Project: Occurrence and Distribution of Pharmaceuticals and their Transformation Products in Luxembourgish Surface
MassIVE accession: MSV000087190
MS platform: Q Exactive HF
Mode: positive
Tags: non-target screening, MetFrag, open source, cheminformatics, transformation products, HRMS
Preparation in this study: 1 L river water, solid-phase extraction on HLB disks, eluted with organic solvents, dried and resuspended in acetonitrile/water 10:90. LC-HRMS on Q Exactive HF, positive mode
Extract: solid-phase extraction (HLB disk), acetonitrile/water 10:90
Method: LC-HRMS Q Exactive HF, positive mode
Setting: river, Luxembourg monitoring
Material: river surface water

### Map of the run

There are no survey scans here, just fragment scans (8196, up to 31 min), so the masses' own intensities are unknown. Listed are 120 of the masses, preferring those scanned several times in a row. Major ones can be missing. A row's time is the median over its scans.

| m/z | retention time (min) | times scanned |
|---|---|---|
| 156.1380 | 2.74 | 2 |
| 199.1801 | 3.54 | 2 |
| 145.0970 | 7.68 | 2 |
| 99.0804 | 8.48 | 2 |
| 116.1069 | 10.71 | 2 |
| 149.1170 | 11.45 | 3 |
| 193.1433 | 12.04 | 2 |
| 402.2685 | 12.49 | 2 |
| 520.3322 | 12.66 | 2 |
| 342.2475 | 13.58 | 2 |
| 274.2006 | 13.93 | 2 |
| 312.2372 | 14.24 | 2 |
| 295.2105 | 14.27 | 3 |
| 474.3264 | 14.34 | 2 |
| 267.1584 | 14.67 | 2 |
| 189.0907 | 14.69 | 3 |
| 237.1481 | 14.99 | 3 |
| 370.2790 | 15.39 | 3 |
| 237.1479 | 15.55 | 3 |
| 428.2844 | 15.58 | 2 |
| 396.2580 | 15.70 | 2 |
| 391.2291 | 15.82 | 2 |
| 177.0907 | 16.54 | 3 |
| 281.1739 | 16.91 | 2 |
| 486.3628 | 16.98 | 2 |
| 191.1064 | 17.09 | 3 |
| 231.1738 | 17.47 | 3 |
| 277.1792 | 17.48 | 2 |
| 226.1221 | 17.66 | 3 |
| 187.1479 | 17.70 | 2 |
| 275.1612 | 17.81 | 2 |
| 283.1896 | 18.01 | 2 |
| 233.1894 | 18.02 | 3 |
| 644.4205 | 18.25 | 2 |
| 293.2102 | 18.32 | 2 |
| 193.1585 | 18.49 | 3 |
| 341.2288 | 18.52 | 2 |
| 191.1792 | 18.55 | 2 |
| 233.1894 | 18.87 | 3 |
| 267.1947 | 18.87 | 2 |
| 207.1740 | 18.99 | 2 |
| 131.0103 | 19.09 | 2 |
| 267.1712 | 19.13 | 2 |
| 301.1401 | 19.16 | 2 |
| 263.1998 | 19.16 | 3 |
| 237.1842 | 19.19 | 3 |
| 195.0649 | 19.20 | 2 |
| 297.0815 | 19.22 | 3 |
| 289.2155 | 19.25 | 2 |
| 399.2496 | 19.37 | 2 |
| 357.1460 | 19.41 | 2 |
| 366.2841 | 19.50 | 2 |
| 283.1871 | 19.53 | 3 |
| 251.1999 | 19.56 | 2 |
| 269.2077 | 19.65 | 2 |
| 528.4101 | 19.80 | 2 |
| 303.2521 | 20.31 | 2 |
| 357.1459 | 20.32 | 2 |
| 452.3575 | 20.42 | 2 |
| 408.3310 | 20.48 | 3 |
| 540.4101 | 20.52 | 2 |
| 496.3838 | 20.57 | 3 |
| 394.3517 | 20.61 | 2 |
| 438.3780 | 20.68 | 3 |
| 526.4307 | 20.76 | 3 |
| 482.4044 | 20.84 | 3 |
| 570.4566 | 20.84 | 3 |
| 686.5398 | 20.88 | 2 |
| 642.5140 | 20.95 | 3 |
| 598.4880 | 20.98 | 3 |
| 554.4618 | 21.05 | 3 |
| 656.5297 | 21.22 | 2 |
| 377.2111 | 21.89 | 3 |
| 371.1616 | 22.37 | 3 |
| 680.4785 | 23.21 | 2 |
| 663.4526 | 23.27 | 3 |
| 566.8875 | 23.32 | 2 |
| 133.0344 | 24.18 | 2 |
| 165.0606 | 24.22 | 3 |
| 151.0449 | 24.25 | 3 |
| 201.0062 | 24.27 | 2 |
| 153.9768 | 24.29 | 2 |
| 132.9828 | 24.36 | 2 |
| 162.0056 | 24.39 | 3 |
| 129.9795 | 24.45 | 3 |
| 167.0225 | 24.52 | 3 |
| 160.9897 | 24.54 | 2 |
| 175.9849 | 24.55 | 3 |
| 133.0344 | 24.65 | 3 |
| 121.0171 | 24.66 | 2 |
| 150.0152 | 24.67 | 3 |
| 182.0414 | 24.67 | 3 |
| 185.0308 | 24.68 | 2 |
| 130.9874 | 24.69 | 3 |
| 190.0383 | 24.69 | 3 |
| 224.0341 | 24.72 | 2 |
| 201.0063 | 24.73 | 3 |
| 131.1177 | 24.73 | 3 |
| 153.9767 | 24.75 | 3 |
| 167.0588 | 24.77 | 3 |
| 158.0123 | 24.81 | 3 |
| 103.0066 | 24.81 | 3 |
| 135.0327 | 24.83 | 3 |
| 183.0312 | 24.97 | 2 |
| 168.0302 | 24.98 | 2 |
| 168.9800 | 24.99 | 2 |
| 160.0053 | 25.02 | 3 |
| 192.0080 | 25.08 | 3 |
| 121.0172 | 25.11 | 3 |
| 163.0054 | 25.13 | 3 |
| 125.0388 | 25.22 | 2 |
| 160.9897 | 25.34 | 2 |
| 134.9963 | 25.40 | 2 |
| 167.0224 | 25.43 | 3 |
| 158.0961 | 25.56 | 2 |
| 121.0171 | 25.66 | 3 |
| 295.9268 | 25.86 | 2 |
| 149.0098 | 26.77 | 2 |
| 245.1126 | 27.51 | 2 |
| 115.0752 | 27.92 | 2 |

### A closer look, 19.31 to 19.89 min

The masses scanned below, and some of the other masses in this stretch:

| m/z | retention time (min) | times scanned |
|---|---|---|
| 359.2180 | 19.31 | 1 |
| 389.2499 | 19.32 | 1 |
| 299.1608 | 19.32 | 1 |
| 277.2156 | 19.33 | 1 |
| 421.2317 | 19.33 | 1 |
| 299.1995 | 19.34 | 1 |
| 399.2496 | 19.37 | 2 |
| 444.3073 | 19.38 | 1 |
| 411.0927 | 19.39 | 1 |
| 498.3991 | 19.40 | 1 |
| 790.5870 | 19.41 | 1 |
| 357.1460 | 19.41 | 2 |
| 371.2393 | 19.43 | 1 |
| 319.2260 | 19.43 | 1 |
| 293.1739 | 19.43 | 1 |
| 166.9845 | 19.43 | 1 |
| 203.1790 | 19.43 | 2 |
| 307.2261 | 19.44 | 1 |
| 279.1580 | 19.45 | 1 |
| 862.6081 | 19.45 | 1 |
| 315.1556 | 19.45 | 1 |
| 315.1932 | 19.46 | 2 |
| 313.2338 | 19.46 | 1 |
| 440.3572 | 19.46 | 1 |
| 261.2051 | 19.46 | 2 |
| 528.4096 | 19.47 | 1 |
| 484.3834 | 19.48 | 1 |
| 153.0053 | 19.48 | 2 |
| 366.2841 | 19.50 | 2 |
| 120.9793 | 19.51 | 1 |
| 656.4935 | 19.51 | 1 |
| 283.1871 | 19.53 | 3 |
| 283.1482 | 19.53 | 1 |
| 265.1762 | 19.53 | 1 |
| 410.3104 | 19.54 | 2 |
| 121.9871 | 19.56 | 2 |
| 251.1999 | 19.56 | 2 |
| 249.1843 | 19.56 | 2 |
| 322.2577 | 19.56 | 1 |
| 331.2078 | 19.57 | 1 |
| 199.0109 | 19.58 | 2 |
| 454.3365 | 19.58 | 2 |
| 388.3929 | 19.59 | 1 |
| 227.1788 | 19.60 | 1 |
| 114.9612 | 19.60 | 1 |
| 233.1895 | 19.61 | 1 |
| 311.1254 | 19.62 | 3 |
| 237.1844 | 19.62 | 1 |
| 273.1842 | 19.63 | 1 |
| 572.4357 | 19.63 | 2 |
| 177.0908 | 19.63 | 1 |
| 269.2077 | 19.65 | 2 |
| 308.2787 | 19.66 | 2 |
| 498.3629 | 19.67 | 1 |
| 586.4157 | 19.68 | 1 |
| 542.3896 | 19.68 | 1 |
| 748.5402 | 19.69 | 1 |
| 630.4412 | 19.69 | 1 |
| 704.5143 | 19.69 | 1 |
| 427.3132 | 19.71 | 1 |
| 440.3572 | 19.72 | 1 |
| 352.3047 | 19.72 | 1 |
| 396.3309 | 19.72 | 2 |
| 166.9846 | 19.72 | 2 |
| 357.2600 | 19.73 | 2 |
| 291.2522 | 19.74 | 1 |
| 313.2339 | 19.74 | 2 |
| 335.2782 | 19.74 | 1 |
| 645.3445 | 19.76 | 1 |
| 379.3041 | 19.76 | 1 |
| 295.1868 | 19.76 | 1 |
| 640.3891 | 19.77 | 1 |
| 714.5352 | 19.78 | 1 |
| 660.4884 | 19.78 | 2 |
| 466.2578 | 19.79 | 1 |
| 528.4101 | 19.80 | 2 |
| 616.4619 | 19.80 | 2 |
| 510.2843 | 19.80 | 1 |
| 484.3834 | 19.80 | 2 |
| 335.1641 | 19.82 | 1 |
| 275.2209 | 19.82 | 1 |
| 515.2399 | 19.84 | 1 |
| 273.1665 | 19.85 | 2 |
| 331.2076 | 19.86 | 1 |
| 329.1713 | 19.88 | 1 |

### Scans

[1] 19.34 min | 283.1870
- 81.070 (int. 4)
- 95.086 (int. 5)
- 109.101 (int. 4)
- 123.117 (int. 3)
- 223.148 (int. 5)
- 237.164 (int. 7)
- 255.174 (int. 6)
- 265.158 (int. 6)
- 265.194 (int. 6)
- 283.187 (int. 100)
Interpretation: By mass alone: 81.070 C6H9+. No formula scored well. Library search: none.

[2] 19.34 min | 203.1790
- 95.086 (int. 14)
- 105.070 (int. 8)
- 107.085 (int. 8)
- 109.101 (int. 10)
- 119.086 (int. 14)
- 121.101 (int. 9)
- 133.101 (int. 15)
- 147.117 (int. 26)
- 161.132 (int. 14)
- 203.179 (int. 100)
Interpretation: Composition C15H23+; not identified further. Confidence 1.00.
Assigned peaks: 95.086 C7H11+ loss of C8H12; 105.070 C8H9+ loss of C7H14; 107.085 C8H11+ loss of C7H12; 109.101 C8H13+ loss of C7H10; 119.086 C9H11+ loss of C6H12; 121.101 C9H13+ loss of C6H10; 133.101 C10H13+ loss of C5H10; 147.117 C11H15+ loss of C4H8; 161.132 C12H17+ loss of C3H6; 203.179 precursor

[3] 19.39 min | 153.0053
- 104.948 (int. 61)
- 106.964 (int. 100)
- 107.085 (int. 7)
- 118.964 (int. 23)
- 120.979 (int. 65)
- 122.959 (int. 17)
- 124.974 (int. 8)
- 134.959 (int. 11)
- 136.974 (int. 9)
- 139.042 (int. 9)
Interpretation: Likely inorganic or metal-containing ion. Confidence 0.80.

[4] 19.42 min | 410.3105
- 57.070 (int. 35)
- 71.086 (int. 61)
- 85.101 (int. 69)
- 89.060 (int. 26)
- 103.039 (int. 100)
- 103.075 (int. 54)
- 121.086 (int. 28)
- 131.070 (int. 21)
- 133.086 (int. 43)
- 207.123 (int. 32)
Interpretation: [M+NH4]+ of C20H40O7; a weak lead is 2-[2-[2-[2-(2-decoxyethoxy)ethoxy]ethoxy]ethoxy]acetic acid, CCCCCCCCCCOCCOCCOCCOCCOCC(=O)O or something close to it. Confidence 0.57. Class: Carboxylic acids and derivatives.
Assigned peaks: 57.070 C4H9+; 71.086 C5H11+; 85.101 C6H13+; 89.060 C4H9O2+; 103.039 C4H7O3+; 103.075 C5H11O2+; 121.086 C5H13O3+; 131.070 C6H11O3+; 133.086 C6H13O3+; 207.123 C9H19O5+

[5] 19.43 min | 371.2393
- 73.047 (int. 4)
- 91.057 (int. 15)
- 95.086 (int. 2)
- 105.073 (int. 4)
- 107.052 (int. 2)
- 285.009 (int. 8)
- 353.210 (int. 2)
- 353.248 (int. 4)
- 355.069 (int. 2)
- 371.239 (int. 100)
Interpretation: Composition C18H36NaO6+; not identified further. This ion alone may not settle the call.

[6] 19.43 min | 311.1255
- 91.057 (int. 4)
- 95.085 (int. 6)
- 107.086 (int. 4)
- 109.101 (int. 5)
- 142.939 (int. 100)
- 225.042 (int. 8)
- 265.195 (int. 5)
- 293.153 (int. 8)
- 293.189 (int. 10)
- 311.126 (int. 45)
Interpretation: Best ion formula, uncertain: C17H20NaO4+. This ion alone may not settle the call.

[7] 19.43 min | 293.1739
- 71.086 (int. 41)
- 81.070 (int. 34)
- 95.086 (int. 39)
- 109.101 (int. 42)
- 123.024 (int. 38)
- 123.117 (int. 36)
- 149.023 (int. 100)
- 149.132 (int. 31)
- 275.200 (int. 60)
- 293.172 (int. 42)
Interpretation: Best ion formula, uncertain: C17H25O4+. Confidence 0.90.
Assigned peaks: 71.086 C5H11+; 81.070 C6H9+; 95.086 C7H11+ loss of C10H14O4; 109.101 C8H13+ loss of C9H12O4; 123.117 C9H15+ loss of C8H10O4; 149.023 C8H5O3+ loss of C9H20O; 149.132 C11H17+ loss of C6H8O4; 293.172 precursor

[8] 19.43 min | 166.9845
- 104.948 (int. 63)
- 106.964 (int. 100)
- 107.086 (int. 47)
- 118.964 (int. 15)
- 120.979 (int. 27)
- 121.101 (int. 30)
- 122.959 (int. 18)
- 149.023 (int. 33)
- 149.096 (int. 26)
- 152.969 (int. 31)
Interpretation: Likely nickel adduct ion: NiC3H9O4+. Confidence 0.69.

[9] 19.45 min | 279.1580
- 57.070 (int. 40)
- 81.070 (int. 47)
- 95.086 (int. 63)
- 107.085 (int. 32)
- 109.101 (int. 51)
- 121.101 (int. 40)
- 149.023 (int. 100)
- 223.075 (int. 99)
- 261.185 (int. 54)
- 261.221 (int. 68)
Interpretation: Best ion formula, uncertain: C16H23O4+. Confidence 0.89.
Assigned peaks: 57.070 C4H9+; 81.070 C6H9+ loss of C10H14O4; 95.086 C7H11+ loss of C9H12O4; 107.085 C8H11+ loss of C8H12O4; 109.101 C8H13+ loss of C8H10O4; 121.101 C9H13+ loss of C7H10O4; 149.023 C8H5O3+ loss of C8H18O
Structure candidates for C16H22O4 [M+H]+, most likely first: 0.10 Dibutyl phthalate, CCCCOC(=O)c1ccccc1C(=O)OCCCC; 0.90 other

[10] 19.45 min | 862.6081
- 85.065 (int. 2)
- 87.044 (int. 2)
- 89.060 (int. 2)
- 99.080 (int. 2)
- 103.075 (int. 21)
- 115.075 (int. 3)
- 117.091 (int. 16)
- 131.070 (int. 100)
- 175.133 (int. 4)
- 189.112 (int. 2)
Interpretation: Best ion formula, uncertain: C42H88NO16+. Confidence 0.57.
Assigned peaks: 103.075 C5H11O2+; 117.091 C6H13O2+; 131.070 C6H11O3+
Structure candidates for C42H84O16 [M+NH4]+, most likely first: 0.08 CC(O)COC(C)COC(C)COC(C)COC(C)COC(C)COC(C)COC(C)COC(C)COC(C)COC(C)COC(C)COC(C)COC(C)C(=O)O (in silico); 0.05 CC(O)COC(C)COC(C)COC(C)COC(C)COC(C)COC(C)COC(C)COC(C)COC(C)COC(C)COC(C)COC(C)COCCC(=O)O; 0.87 other

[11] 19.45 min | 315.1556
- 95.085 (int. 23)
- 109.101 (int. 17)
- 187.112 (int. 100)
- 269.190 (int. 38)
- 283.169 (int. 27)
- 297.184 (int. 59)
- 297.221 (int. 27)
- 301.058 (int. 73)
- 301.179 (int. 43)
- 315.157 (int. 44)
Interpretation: Ion C17H24NaO4+, likely [M+Na]+ of C17H24O4; structure open. Confidence 0.75.
Assigned peaks: 95.085 C7H11+; 109.101 C8H13+; 187.112 C13H15O+ loss of C4H9NaO3; 315.157 precursor

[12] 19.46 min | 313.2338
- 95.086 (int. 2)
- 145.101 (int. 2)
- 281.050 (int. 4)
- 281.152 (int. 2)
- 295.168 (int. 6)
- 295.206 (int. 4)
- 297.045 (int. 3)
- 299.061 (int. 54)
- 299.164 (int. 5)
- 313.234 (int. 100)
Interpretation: Likely siloxane background ion. Confidence 0.95.

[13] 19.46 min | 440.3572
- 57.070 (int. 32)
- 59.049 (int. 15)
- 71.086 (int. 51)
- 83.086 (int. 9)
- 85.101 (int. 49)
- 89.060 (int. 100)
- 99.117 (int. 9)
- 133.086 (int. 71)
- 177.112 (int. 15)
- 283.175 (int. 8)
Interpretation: [M+NH4]+ of C22H46O7; a weak lead is CCCCCCCCCCOCCOCCOCCOCCOCCOCCO or something close to it. Confidence 0.61. Class: Organooxygen compounds.
Assigned peaks: 57.070 C4H9+; 59.049 C3H7O+; 71.086 C5H11+; 83.086 C6H11+; 85.101 C6H13+; 89.060 C4H9O2+; 99.117 C7H15+; 133.086 C6H13O3+; 177.112 C8H17O4+; 283.175 C12H27O7+ loss of C10H23N

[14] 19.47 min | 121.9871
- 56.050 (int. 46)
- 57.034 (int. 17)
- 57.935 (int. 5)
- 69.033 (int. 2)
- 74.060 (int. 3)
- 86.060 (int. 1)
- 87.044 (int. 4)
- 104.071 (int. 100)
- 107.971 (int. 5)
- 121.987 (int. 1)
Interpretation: Likely inorganic or metal-containing ion. A better scan would help confirm this. Confidence 0.75.

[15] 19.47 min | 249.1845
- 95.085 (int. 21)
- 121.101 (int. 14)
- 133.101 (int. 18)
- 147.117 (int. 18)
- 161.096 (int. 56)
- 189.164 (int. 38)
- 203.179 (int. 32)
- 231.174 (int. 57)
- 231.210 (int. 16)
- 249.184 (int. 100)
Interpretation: Composition C16H25O2+; not identified further. Confidence 1.00.
Assigned peaks: 95.085 C7H11+ loss of C9H14O2; 121.101 C9H13+ loss of C7H12O2; 133.101 C10H13+ loss of C6H12O2; 147.117 C11H15+ loss of C5H10O2; 161.096 C11H13O+ loss of C5H12O; 189.164 C14H21+ loss of C2H4O2; 203.179 C15H23+ loss of CH2O2; 231.174 C16H23O+ loss of H2O; 249.184 precursor

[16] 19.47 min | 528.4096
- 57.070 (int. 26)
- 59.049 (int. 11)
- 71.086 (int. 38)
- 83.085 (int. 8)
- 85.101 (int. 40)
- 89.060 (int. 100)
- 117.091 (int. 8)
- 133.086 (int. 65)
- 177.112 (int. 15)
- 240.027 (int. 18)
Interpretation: [M+NH4]+ of C26H54O9; a weak lead is CCCCCCCCCCOCCOCCOCCOCCOCCOCCOCCOCCO or something close to it. Confidence 0.70. Class: Organooxygen compounds.
Assigned peaks: 57.070 C4H9+; 59.049 C3H7O+; 71.086 C5H11+; 83.085 C6H11+; 85.101 C6H13+; 89.060 C4H9O2+; 117.091 C6H13O2+; 133.086 C6H13O3+; 177.112 C8H17O4+

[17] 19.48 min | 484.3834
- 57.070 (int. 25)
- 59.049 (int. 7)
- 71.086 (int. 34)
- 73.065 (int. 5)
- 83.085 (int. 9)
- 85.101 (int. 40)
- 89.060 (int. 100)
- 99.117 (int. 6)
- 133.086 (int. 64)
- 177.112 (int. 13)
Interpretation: [M+NH4]+ of C24H50O8; a weak lead is CCCCCCCCCCOCCOCCOCCOCCOCCOCCOCCO or something close to it. Confidence 0.66. Class: Organooxygen compounds.
Assigned peaks: 57.070 C4H9+; 59.049 C3H7O+; 71.086 C5H11+; 73.065 C4H9O+; 83.085 C6H11+; 85.101 C6H13+; 89.060 C4H9O2+; 99.117 C7H15+; 133.086 C6H13O3+; 177.112 C8H17O4+

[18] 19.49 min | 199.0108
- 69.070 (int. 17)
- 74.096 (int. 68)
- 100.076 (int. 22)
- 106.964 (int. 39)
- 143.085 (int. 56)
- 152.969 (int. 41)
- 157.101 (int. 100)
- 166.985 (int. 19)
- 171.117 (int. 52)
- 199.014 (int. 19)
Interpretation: Likely nickel adduct ion: NiC4H13O5+. Confidence 0.73.

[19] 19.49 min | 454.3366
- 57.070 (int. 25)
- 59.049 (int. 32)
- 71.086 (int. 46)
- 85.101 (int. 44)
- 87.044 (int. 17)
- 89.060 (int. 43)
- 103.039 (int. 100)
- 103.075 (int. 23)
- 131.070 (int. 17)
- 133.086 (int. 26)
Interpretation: [M+NH4]+ of C22H44O8; a weak lead is CCCCCCCCCCOCCOCCOCCOCCOCCOCC(=O)O or something close to it. Confidence 0.55. Class: Carboxylic acids and derivatives.
Assigned peaks: 57.070 C4H9+; 59.049 C3H7O+; 71.086 C5H11+; 85.101 C6H13+; 87.044 C4H7O2+; 89.060 C4H9O2+; 103.039 C4H7O3+; 103.075 C5H11O2+; 131.070 C6H11O3+; 133.086 C6H13O3+

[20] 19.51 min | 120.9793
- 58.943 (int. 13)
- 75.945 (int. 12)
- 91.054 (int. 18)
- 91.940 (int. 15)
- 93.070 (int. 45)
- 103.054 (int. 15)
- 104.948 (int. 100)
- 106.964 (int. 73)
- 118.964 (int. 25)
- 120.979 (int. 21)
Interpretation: Likely inorganic or metal-containing ion. Confidence 0.80.

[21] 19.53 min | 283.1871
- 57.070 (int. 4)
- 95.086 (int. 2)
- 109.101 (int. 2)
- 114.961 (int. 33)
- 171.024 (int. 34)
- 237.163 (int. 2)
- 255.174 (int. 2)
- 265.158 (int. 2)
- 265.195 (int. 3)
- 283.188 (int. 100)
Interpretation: Best ion formula, uncertain: C11H27N2O6+. The call may need more than this one scan.

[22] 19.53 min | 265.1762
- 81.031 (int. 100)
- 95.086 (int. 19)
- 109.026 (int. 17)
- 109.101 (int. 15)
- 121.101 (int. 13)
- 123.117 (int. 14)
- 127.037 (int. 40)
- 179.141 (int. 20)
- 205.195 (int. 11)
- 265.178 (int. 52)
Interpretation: By mass alone: 123.117 C9H15+, 109.101 C8H13+, 95.086 C7H11+. No formula scored well. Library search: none.

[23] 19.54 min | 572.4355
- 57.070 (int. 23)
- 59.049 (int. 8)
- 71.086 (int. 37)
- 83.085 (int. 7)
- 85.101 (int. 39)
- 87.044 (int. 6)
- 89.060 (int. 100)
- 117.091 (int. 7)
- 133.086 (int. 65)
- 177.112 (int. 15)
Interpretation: [M+NH4]+ of C28H58O10; a weak lead is CCCCCCCCCCOCCOCCOCCOCCOCCOCCOCCOCCOCCO or something close to it. Confidence 0.53. Class: Organooxygen compounds.
Assigned peaks: 57.070 C4H9+; 59.049 C3H7O+; 71.086 C5H11+; 83.085 C6H11+; 85.101 C6H13+; 87.044 C4H7O2+; 89.060 C4H9O2+; 117.091 C6H13O2+; 133.086 C6H13O3+; 177.112 C8H17O4+

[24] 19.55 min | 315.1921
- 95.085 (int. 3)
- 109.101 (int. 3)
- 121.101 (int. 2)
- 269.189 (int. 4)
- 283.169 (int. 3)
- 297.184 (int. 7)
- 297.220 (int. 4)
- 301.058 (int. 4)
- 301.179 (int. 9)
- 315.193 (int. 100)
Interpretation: By mass alone: 121.101 C9H13+, 109.101 C8H13+, 95.085 C7H11+. No formula scored well. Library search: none.

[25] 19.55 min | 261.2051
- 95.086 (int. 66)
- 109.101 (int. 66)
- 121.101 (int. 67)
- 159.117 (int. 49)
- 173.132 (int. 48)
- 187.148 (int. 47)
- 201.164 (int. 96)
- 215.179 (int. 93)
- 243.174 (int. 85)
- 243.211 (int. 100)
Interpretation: No formula scored well. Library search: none.

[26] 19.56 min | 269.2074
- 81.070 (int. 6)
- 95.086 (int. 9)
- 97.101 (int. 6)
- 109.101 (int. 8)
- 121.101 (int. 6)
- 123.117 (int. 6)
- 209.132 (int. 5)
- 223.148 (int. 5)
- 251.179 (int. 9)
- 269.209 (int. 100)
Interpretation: No formula scored well. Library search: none.

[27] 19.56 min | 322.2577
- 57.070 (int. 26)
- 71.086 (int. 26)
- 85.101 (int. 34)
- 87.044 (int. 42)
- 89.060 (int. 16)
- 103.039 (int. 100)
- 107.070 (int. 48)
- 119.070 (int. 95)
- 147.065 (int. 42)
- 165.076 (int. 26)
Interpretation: Ion C16H36NO5+, likely [M+NH4]+ of C16H32O5; structure open. Confidence 0.94.
Assigned peaks: 57.070 C4H9+; 71.086 C5H11+; 85.101 C6H13+; 87.044 C4H7O2+; 89.060 C4H9O2+; 103.039 C4H7O3+; 107.070 C4H11O3+; 119.070 C5H11O3+; 147.065 C6H11O4+; 165.076 C6H13O5+ loss of C10H23N
Structure candidates for C16H32O5 [M+NH4]+, most likely first: 0.13 2-[2-(2-decoxyethoxy)ethoxy]acetic acid, CCCCCCCCCCOCCOCCOCC(=O)O (in silico); 0.87 other

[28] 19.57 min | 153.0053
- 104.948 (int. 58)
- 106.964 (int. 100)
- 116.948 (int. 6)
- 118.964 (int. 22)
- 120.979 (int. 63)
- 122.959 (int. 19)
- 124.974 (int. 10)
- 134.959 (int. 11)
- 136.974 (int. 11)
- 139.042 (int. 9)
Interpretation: Likely inorganic or metal-containing ion. Confidence 0.80.

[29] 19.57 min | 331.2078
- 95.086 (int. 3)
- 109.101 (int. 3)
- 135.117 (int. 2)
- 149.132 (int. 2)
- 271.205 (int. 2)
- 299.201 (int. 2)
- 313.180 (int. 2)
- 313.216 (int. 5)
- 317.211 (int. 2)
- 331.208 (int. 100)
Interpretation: By mass alone: 149.132 C11H17+, 135.117 C10H15+, 109.101 C8H13+, 95.086 C7H11+. No formula scored well. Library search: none.

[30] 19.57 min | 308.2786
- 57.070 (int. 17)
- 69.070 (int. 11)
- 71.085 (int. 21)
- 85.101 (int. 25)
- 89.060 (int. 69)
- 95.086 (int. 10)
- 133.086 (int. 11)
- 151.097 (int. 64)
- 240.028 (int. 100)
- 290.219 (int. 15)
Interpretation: Best ion formula, uncertain: C16H38NO4+. This ion alone may not settle the call. Confidence 0.62.
Assigned peaks: 57.070 C4H9+; 69.070 C5H9+; 71.085 C5H11+; 85.101 C6H13+; 95.086 C7H11+; 151.097 C6H15O4+ loss of C10H23N

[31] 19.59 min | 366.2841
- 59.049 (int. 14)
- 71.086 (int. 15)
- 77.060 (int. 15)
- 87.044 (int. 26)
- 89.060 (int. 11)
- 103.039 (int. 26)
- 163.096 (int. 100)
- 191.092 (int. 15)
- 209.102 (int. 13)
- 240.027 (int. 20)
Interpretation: Ion C18H40NO6+, likely [M+NH4]+ of C18H36O6; structure open. Confidence 0.96. Class: Carboxylic acids and derivatives.
Assigned peaks: 59.049 C3H7O+; 71.086 C5H11+; 77.060 C3H9O2+; 87.044 C4H7O2+; 89.060 C4H9O2+; 103.039 C4H7O3+; 163.096 C7H15O4+; 191.092 C8H15O5+; 209.102 C8H17O6+ loss of C10H23N
Structure candidates for C18H36O6 [M+NH4]+, most likely first: 0.19 CCCCCCCCCCOC(=O)COCCOCCOCCO (in silico); 0.81 other

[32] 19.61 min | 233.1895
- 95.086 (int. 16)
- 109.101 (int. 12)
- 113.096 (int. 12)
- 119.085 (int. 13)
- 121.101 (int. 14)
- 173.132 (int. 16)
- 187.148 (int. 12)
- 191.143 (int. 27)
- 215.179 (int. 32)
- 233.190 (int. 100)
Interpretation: Composition C16H25O+; not identified further. Confidence 1.00.
Assigned peaks: 95.086 C7H11+ loss of C9H14O; 109.101 C8H13+ loss of C8H12O; 113.096 C7H13O+ loss of C9H12; 119.085 C9H11+ loss of C7H14O; 121.101 C9H13+ loss of C7H12O; 173.132 C13H17+ loss of C3H8O; 187.148 C14H19+ loss of C2H6O; 191.143 C13H19O+ loss of C3H6; 215.179 C16H23+ loss of H2O; 233.190 precursor

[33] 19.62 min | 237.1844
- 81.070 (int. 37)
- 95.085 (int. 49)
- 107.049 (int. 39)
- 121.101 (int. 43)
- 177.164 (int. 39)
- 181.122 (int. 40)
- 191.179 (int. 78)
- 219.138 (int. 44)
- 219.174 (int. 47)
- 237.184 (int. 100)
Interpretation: Ion C15H25O2+, likely [M+H]+ of C15H24O2; structure open. Confidence 1.00.
Assigned peaks: 81.070 C6H9+ loss of C9H16O2; 95.085 C7H11+ loss of C8H14O2; 107.049 C7H7O+ loss of C8H18O; 121.101 C9H13+ loss of C6H12O2; 177.164 C13H21+ loss of C2H4O2; 181.122 C11H17O2+ loss of C4H8; 191.179 C14H23+ loss of CH2O2; 219.174 C15H23O+ loss of H2O; 237.184 precursor
Structure candidates for C15H24O2 [M+H]+, most likely first: 0.38 farnesoic acid, CC(C)=CCCC(C)=CCCC(C)=CC(=O)O; 0.06 Geranyl tiglate, CC=C(C)C(=O)OCC=C(C)CCC=C(C)C; 0.05 Sanghuanglin, C=C1CCCC(C)(C)C1CCC(C)=CC(=O)O; 0.03 2,7,11-trimethyldodeca-2,4,10-trienoic acid, CC(C)=CCCC(C)CC=CC=C(C)C(=O)O; 0.48 other

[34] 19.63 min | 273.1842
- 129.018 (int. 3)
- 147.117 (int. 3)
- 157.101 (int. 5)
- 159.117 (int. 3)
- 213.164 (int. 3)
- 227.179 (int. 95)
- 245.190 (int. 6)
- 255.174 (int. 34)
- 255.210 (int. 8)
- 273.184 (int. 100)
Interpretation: Composition C18H25O2+; not identified further. Confidence 1.00.
Assigned peaks: 157.101 C12H13+ loss of C6H12O2; 227.179 C17H23+ loss of CH2O2; 245.190 C17H25O+ loss of CO; 255.174 C18H23O+ loss of H2O; 273.184 precursor

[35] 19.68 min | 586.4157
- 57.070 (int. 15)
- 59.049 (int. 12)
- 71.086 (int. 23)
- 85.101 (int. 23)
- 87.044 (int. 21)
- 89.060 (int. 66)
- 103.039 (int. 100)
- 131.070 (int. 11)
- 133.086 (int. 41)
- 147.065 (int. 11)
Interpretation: [M+NH4]+ of C28H56O11; a weak lead is CCCCCCCCCCOCCOCCOCCOCCOCCOCCOCCOCCOCC(=O)O or something close to it. Confidence 0.70. Class: Carboxylic acids and derivatives.
Assigned peaks: 57.070 C4H9+; 59.049 C3H7O+; 71.086 C5H11+; 85.101 C6H13+; 87.044 C4H7O2+; 89.060 C4H9O2+; 103.039 C4H7O3+; 131.070 C6H11O3+; 133.086 C6H13O3+; 147.065 C6H11O4+

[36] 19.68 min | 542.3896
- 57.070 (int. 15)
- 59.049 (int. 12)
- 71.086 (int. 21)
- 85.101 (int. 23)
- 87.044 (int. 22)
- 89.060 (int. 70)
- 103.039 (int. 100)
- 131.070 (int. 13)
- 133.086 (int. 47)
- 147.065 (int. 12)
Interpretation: [M+NH4]+ of C26H52O10; a weak lead is CCCCCCCCCCOCCOCCOCCOCCOCCOCCOCCOCC(=O)O or something close to it. Confidence 0.68. Class: Carboxylic acids and derivatives.
Assigned peaks: 57.070 C4H9+; 59.049 C3H7O+; 71.086 C5H11+; 85.101 C6H13+; 87.044 C4H7O2+; 89.060 C4H9O2+; 103.039 C4H7O3+; 131.070 C6H11O3+; 133.086 C6H13O3+; 147.065 C6H11O4+

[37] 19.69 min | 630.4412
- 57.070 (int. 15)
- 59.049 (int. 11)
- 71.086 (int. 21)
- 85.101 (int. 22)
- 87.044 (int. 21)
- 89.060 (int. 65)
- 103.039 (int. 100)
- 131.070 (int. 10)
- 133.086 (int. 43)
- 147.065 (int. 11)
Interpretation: [M+NH4]+ of C30H60O12; a weak lead is CCCCCCCCCCOCCOCCOCCOCCOCCOCCOCCOCCOCCOCC(=O)O or something close to it. Confidence 0.70. Class: Carboxylic acids and derivatives.
Assigned peaks: 57.070 C4H9+; 59.049 C3H7O+; 71.086 C5H11+; 85.101 C6H13+; 87.044 C4H7O2+; 89.060 C4H9O2+; 103.039 C4H7O3+; 131.070 C6H11O3+; 133.086 C6H13O3+; 147.065 C6H11O4+

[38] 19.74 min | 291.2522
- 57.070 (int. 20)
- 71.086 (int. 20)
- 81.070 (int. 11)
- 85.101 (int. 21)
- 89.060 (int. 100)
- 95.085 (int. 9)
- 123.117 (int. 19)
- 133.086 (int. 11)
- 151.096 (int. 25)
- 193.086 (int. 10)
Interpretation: [M+H]+ of C16H34O4; a weak lead is 2-[2-(2-decoxyethoxy)ethoxy]ethanol, CCCCCCCCCCOCCOCCOCCO or something close to it. Confidence 0.51. Class: Organooxygen compounds.
Assigned peaks: 57.070 C4H9+; 71.086 C5H11+; 81.070 C6H9+; 85.101 C6H13+; 95.085 C7H11+; 123.117 C9H15+; 151.096 C6H15O4+ loss of C10H20
Structure candidates for C16H34O4 [M+H]+, most likely first: 0.43 2-[2-(2-decoxyethoxy)ethoxy]ethanol, CCCCCCCCCCOCCOCCOCCO; 0.57 other

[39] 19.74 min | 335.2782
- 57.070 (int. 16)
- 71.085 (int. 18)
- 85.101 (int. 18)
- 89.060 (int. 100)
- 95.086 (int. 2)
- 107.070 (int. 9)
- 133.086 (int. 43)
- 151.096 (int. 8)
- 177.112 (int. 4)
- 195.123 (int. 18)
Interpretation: [M+H]+ of C18H38O5; a weak lead is 2-[2-[2-(2-decoxyethoxy)ethoxy]ethoxy]ethanol, CCCCCCCCCCOCCOCCOCCOCCO or something close to it. Confidence 0.70. Class: Organooxygen compounds.
Assigned peaks: 57.070 C4H9+; 71.085 C5H11+; 85.101 C6H13+; 107.070 C4H11O3+; 151.096 C6H15O4+ loss of C12H24O; 195.123 C8H19O5+ loss of C10H20

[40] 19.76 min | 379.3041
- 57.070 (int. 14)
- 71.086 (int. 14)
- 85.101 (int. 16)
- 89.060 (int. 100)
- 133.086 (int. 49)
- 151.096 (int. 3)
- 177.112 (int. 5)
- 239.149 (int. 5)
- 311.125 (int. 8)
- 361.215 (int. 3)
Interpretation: [M+H]+ of C20H42O6; a weak lead is 2-[2-[2-[2-(2-decoxyethoxy)ethoxy]ethoxy]ethoxy]ethanol, CCCCCCCCCCOCCOCCOCCOCCOCCO or something close to it. Confidence 0.62. Class: Organooxygen compounds.
Assigned peaks: 57.070 C4H9+; 71.086 C5H11+; 85.101 C6H13+; 89.060 C4H9O2+; 133.086 C6H13O3+; 177.112 C8H17O4+; 239.149 C10H23O6+ loss of C10H20

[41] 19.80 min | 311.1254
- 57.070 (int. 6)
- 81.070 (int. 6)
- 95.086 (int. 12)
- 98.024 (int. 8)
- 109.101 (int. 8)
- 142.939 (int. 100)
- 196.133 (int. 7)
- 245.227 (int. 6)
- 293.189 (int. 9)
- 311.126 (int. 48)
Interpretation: Best ion formula, uncertain: C19H19O4+. The call may need more than this one scan.

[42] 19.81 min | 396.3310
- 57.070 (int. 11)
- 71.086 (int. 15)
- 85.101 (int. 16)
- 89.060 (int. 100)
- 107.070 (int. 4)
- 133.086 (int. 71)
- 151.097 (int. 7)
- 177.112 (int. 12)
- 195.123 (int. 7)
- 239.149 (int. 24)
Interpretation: Comes out with scan 40, and the two masses fit one molecule, C20H42O6, as [M+H]+ there and [M+NH4]+ here. [M+NH4]+ of C20H42O6; a weak lead is 2-[2-[2-[2-(2-decoxyethoxy)ethoxy]ethoxy]ethoxy]ethanol, CCCCCCCCCCOCCOCCOCCOCCOCCO or something close to it. Confidence 0.51.
Assigned peaks: 57.070 C4H9+; 71.086 C5H11+; 85.101 C6H13+; 89.060 C4H9O2+; 107.070 C4H11O3+; 133.086 C6H13O3+; 151.097 C6H15O4+; 177.112 C8H17O4+; 195.123 C8H19O5+; 239.149 C10H23O6+ loss of C10H23N

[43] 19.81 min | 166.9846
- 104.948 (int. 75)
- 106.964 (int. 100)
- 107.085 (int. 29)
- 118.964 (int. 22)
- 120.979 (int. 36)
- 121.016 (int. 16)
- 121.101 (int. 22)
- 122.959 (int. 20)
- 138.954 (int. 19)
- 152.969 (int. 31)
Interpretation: Likely inorganic or metal-containing ion. Confidence 0.80.

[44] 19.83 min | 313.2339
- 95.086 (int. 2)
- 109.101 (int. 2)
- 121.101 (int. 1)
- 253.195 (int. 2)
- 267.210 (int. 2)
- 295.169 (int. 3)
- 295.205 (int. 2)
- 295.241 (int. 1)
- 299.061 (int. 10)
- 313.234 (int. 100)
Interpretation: Appears at about the same time as scan 38, and the two masses fit one molecule, C16H34O4, as [M+H]+ there and [M+Na]+ here. So this ion is probably C16H34NaO4+.

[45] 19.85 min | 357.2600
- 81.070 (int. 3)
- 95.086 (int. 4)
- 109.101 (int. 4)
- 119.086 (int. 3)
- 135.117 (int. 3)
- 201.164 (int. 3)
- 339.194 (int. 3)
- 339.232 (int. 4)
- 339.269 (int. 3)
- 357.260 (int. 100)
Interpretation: Appears at about the same time as scan 39, and together they fit one molecule, C18H38O5, as [M+H]+ there and [M+Na]+ here. So this ion is probably C18H38NaO5+.
Assigned peaks: 81.070 C6H9+; 95.086 C7H11+; 109.101 C8H13+; 119.086 C9H11+; 135.117 C10H15+; 201.164 C15H21+; 357.260 precursor

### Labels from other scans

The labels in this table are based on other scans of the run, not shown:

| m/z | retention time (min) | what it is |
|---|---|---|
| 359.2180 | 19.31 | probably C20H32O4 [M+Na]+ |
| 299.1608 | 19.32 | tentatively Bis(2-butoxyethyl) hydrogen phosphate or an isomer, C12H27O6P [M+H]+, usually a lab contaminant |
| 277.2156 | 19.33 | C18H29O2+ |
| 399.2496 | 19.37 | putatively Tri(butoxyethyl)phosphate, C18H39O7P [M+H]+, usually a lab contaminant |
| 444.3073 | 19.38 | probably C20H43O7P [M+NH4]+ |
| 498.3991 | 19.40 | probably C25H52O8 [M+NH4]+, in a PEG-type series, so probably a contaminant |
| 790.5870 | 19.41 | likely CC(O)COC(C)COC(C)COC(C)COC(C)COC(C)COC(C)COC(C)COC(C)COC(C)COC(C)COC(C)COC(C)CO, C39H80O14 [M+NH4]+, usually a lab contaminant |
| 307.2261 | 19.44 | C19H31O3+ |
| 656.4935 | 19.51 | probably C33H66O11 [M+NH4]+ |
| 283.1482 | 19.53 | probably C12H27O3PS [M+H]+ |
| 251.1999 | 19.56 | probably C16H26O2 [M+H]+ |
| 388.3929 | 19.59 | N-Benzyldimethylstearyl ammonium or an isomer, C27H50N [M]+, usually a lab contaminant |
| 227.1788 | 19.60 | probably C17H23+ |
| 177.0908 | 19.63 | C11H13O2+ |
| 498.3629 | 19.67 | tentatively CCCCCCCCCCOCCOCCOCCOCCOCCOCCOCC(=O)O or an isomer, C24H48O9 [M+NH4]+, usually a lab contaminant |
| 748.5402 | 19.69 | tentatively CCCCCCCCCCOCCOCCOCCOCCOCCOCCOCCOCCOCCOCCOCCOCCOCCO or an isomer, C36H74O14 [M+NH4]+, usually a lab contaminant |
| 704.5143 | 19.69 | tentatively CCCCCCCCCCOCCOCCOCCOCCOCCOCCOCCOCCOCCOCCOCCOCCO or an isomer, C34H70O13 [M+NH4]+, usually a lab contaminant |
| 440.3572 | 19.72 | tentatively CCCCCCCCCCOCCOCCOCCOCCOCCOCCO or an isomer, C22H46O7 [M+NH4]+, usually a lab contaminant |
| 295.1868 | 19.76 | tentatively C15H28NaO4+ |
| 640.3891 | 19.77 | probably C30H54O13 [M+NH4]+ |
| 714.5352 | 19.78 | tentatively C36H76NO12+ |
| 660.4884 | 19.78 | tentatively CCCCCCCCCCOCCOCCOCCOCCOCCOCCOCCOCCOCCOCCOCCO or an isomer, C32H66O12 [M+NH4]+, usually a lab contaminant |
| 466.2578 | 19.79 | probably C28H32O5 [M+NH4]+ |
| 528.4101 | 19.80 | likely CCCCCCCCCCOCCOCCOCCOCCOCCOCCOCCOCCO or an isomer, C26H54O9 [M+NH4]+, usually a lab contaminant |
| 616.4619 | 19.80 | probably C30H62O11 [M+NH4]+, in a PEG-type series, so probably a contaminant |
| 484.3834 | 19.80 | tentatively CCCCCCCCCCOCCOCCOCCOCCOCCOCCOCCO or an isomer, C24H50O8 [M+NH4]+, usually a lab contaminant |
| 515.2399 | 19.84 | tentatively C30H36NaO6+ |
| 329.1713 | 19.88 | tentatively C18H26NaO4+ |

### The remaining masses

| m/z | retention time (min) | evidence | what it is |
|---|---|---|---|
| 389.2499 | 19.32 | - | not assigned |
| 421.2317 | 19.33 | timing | probably [M+Na]+ of the molecule that gives 399.2496 (putatively Tri(butoxyethyl)phosphate), usually a lab contaminant |
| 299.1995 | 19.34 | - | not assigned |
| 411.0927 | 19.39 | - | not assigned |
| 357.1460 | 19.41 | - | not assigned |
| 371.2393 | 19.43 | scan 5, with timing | probably [M+Na]+ of the molecule that gives 366.2841 (C18H36O6), in a PEG-type series, so probably a contaminant |
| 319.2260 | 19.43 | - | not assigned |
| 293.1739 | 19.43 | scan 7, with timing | probably [M+H]+ of the molecule that gives 315.1556 (C17H24O4) |
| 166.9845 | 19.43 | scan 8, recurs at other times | probably a nickel adduct ion (perhaps background, or a peak's tail) |
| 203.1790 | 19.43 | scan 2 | C15H23+ |
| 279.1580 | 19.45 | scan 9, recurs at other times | tentatively C16H23O4+ (perhaps background, or a peak's tail) |
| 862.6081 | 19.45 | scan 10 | tentatively C42H88NO16+ |
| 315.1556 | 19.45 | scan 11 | probably C17H24O4 [M+Na]+ |
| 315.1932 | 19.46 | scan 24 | not assigned |
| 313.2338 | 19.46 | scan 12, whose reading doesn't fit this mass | not assigned |
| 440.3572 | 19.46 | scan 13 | tentatively CCCCCCCCCCOCCOCCOCCOCCOCCOCCO or an isomer, C22H46O7 [M+NH4]+, usually a lab contaminant |
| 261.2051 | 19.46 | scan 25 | not assigned |
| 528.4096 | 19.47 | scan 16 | tentatively CCCCCCCCCCOCCOCCOCCOCCOCCOCCOCCOCCO or an isomer, C26H54O9 [M+NH4]+, usually a lab contaminant |
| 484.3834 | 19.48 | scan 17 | tentatively CCCCCCCCCCOCCOCCOCCOCCOCCOCCOCCO or an isomer, C24H50O8 [M+NH4]+, usually a lab contaminant |
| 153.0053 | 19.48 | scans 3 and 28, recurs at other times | probably an inorganic or metal-containing ion (perhaps background, or a peak's tail) |
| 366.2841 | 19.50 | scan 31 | probably C18H36O6 [M+NH4]+, in a PEG-type series, so probably a contaminant |
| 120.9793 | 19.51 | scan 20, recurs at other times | probably an inorganic or metal-containing ion (perhaps background, or a peak's tail) |
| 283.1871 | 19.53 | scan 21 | tentatively C11H27N2O6+ |
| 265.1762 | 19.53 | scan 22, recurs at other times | not assigned (perhaps background, or a peak's tail) |
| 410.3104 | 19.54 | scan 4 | tentatively 2-[2-[2-[2-(2-decoxyethoxy)ethoxy]ethoxy]ethoxy]acetic acid or an isomer, C20H40O7 [M+NH4]+, usually a lab contaminant |
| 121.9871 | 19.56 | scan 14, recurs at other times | probably an inorganic or metal-containing ion (perhaps background, or a peak's tail) |
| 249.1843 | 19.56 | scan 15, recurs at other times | C16H25O2+ (perhaps background, or a peak's tail) |
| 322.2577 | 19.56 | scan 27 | probably C16H32O5 [M+NH4]+, in a PEG-type series, so probably a contaminant |
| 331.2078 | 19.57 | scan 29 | not assigned |
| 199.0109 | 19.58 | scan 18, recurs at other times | probably a nickel adduct ion (perhaps background, or a peak's tail) |
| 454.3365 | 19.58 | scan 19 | tentatively CCCCCCCCCCOCCOCCOCCOCCOCCOCC(=O)O or an isomer, C22H44O8 [M+NH4]+, usually a lab contaminant |
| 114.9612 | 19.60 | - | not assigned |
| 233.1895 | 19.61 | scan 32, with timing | probably [M+H-H2O]+ of the molecule that gives 251.1999 (C16H26O2) |
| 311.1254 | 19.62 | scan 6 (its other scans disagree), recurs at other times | tentatively C17H20NaO4+ (perhaps background, or a peak's tail) |
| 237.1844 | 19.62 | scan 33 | probably C15H24O2 [M+H]+ |
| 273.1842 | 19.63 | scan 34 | C18H25O2+ |
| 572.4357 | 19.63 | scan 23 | tentatively CCCCCCCCCCOCCOCCOCCOCCOCCOCCOCCOCCOCCO or an isomer, C28H58O10 [M+NH4]+, usually a lab contaminant |
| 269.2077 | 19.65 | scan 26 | not assigned |
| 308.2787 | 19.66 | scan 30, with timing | probably [M+NH4]+ of the molecule that gives 291.2522 (tentatively 2-[2-(2-decoxyethoxy)ethoxy]ethanol or an isomer), usually a lab contaminant |
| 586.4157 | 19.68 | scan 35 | tentatively CCCCCCCCCCOCCOCCOCCOCCOCCOCCOCCOCCOCC(=O)O or an isomer, C28H56O11 [M+NH4]+, usually a lab contaminant |
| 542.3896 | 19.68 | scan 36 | tentatively CCCCCCCCCCOCCOCCOCCOCCOCCOCCOCCOCC(=O)O or an isomer, C26H52O10 [M+NH4]+, usually a lab contaminant |
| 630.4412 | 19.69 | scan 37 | tentatively CCCCCCCCCCOCCOCCOCCOCCOCCOCCOCCOCCOCCOCC(=O)O or an isomer, C30H60O12 [M+NH4]+, usually a lab contaminant |
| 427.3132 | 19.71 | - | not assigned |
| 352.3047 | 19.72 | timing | probably [M+NH4]+ of the molecule that gives 335.2782 (C18H38O5), usually a lab contaminant |
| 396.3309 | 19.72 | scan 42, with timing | probably [M+NH4]+ of the molecule that gives 379.3041 (C20H42O6), usually a lab contaminant |
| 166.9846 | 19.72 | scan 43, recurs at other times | probably an inorganic or metal-containing ion (perhaps background, or a peak's tail) |
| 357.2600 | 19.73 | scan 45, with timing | probably [M+Na]+ of the molecule that gives 335.2782 (C18H38O5), usually a lab contaminant |
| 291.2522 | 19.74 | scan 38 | tentatively 2-[2-(2-decoxyethoxy)ethoxy]ethanol or an isomer, C16H34O4 [M+H]+, usually a lab contaminant |
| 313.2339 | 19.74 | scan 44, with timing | probably [M+Na]+ of the molecule that gives 291.2522 (tentatively 2-[2-(2-decoxyethoxy)ethoxy]ethanol or an isomer), usually a lab contaminant |
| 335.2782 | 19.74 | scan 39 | tentatively 2-[2-[2-(2-decoxyethoxy)ethoxy]ethoxy]ethanol or an isomer, C18H38O5 [M+H]+, usually a lab contaminant |
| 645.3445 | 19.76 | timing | probably [M+Na]+ of the molecule that gives 640.3891 (C30H54O13) |
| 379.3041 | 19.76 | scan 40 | tentatively 2-[2-[2-[2-(2-decoxyethoxy)ethoxy]ethoxy]ethoxy]ethanol or an isomer, C20H42O6 [M+H]+, usually a lab contaminant |
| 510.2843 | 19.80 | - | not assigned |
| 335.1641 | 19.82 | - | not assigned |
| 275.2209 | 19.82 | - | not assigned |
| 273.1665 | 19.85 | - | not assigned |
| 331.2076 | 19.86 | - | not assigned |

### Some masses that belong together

- At 19.37 min, 2 masses probably come from one molecule, putatively Tri(butoxyethyl)phosphate (C18H39O7P), usually a lab contaminant: 399.2496 [M+H]+ and 421.2317 [M+Na]+.
- At 19.45 min, 2 masses probably come from one molecule, C17H24O4: 315.1556 [M+Na]+ and 293.1739 [M+H]+.
- At 19.50 min, 2 masses probably come from one molecule, C18H36O6, in a PEG-type series, so probably a contaminant: 366.2841 [M+NH4]+ and 371.2393 [M+Na]+.
- At 19.56 min, 2 masses probably come from one molecule, C16H26O2: 251.1999 [M+H]+ and 233.1895 [M+H-H2O]+.
- At 19.74 min, 3 masses probably come from one molecule, tentatively 2-[2-(2-decoxyethoxy)ethoxy]ethanol or an isomer (C16H34O4), usually a lab contaminant: 291.2522 [M+H]+, 313.2339 [M+Na]+ and 308.2787 [M+NH4]+.
- At 19.74 min, 3 masses probably come from one molecule, tentatively 2-[2-[2-(2-decoxyethoxy)ethoxy]ethoxy]ethanol or an isomer (C18H38O5), usually a lab contaminant: 335.2782 [M+H]+, 357.2600 [M+Na]+ and 352.3047 [M+NH4]+.
- At 19.76 min, 2 masses probably come from one molecule, tentatively 2-[2-[2-[2-(2-decoxyethoxy)ethoxy]ethoxy]ethoxy]ethanol or an isomer (C20H42O6), usually a lab contaminant: 379.3041 [M+H]+ and 396.3309 [M+NH4]+.
- At 19.77 min, 2 masses probably come from one molecule, C30H54O13: 640.3891 [M+NH4]+ and 645.3445 [M+Na]+.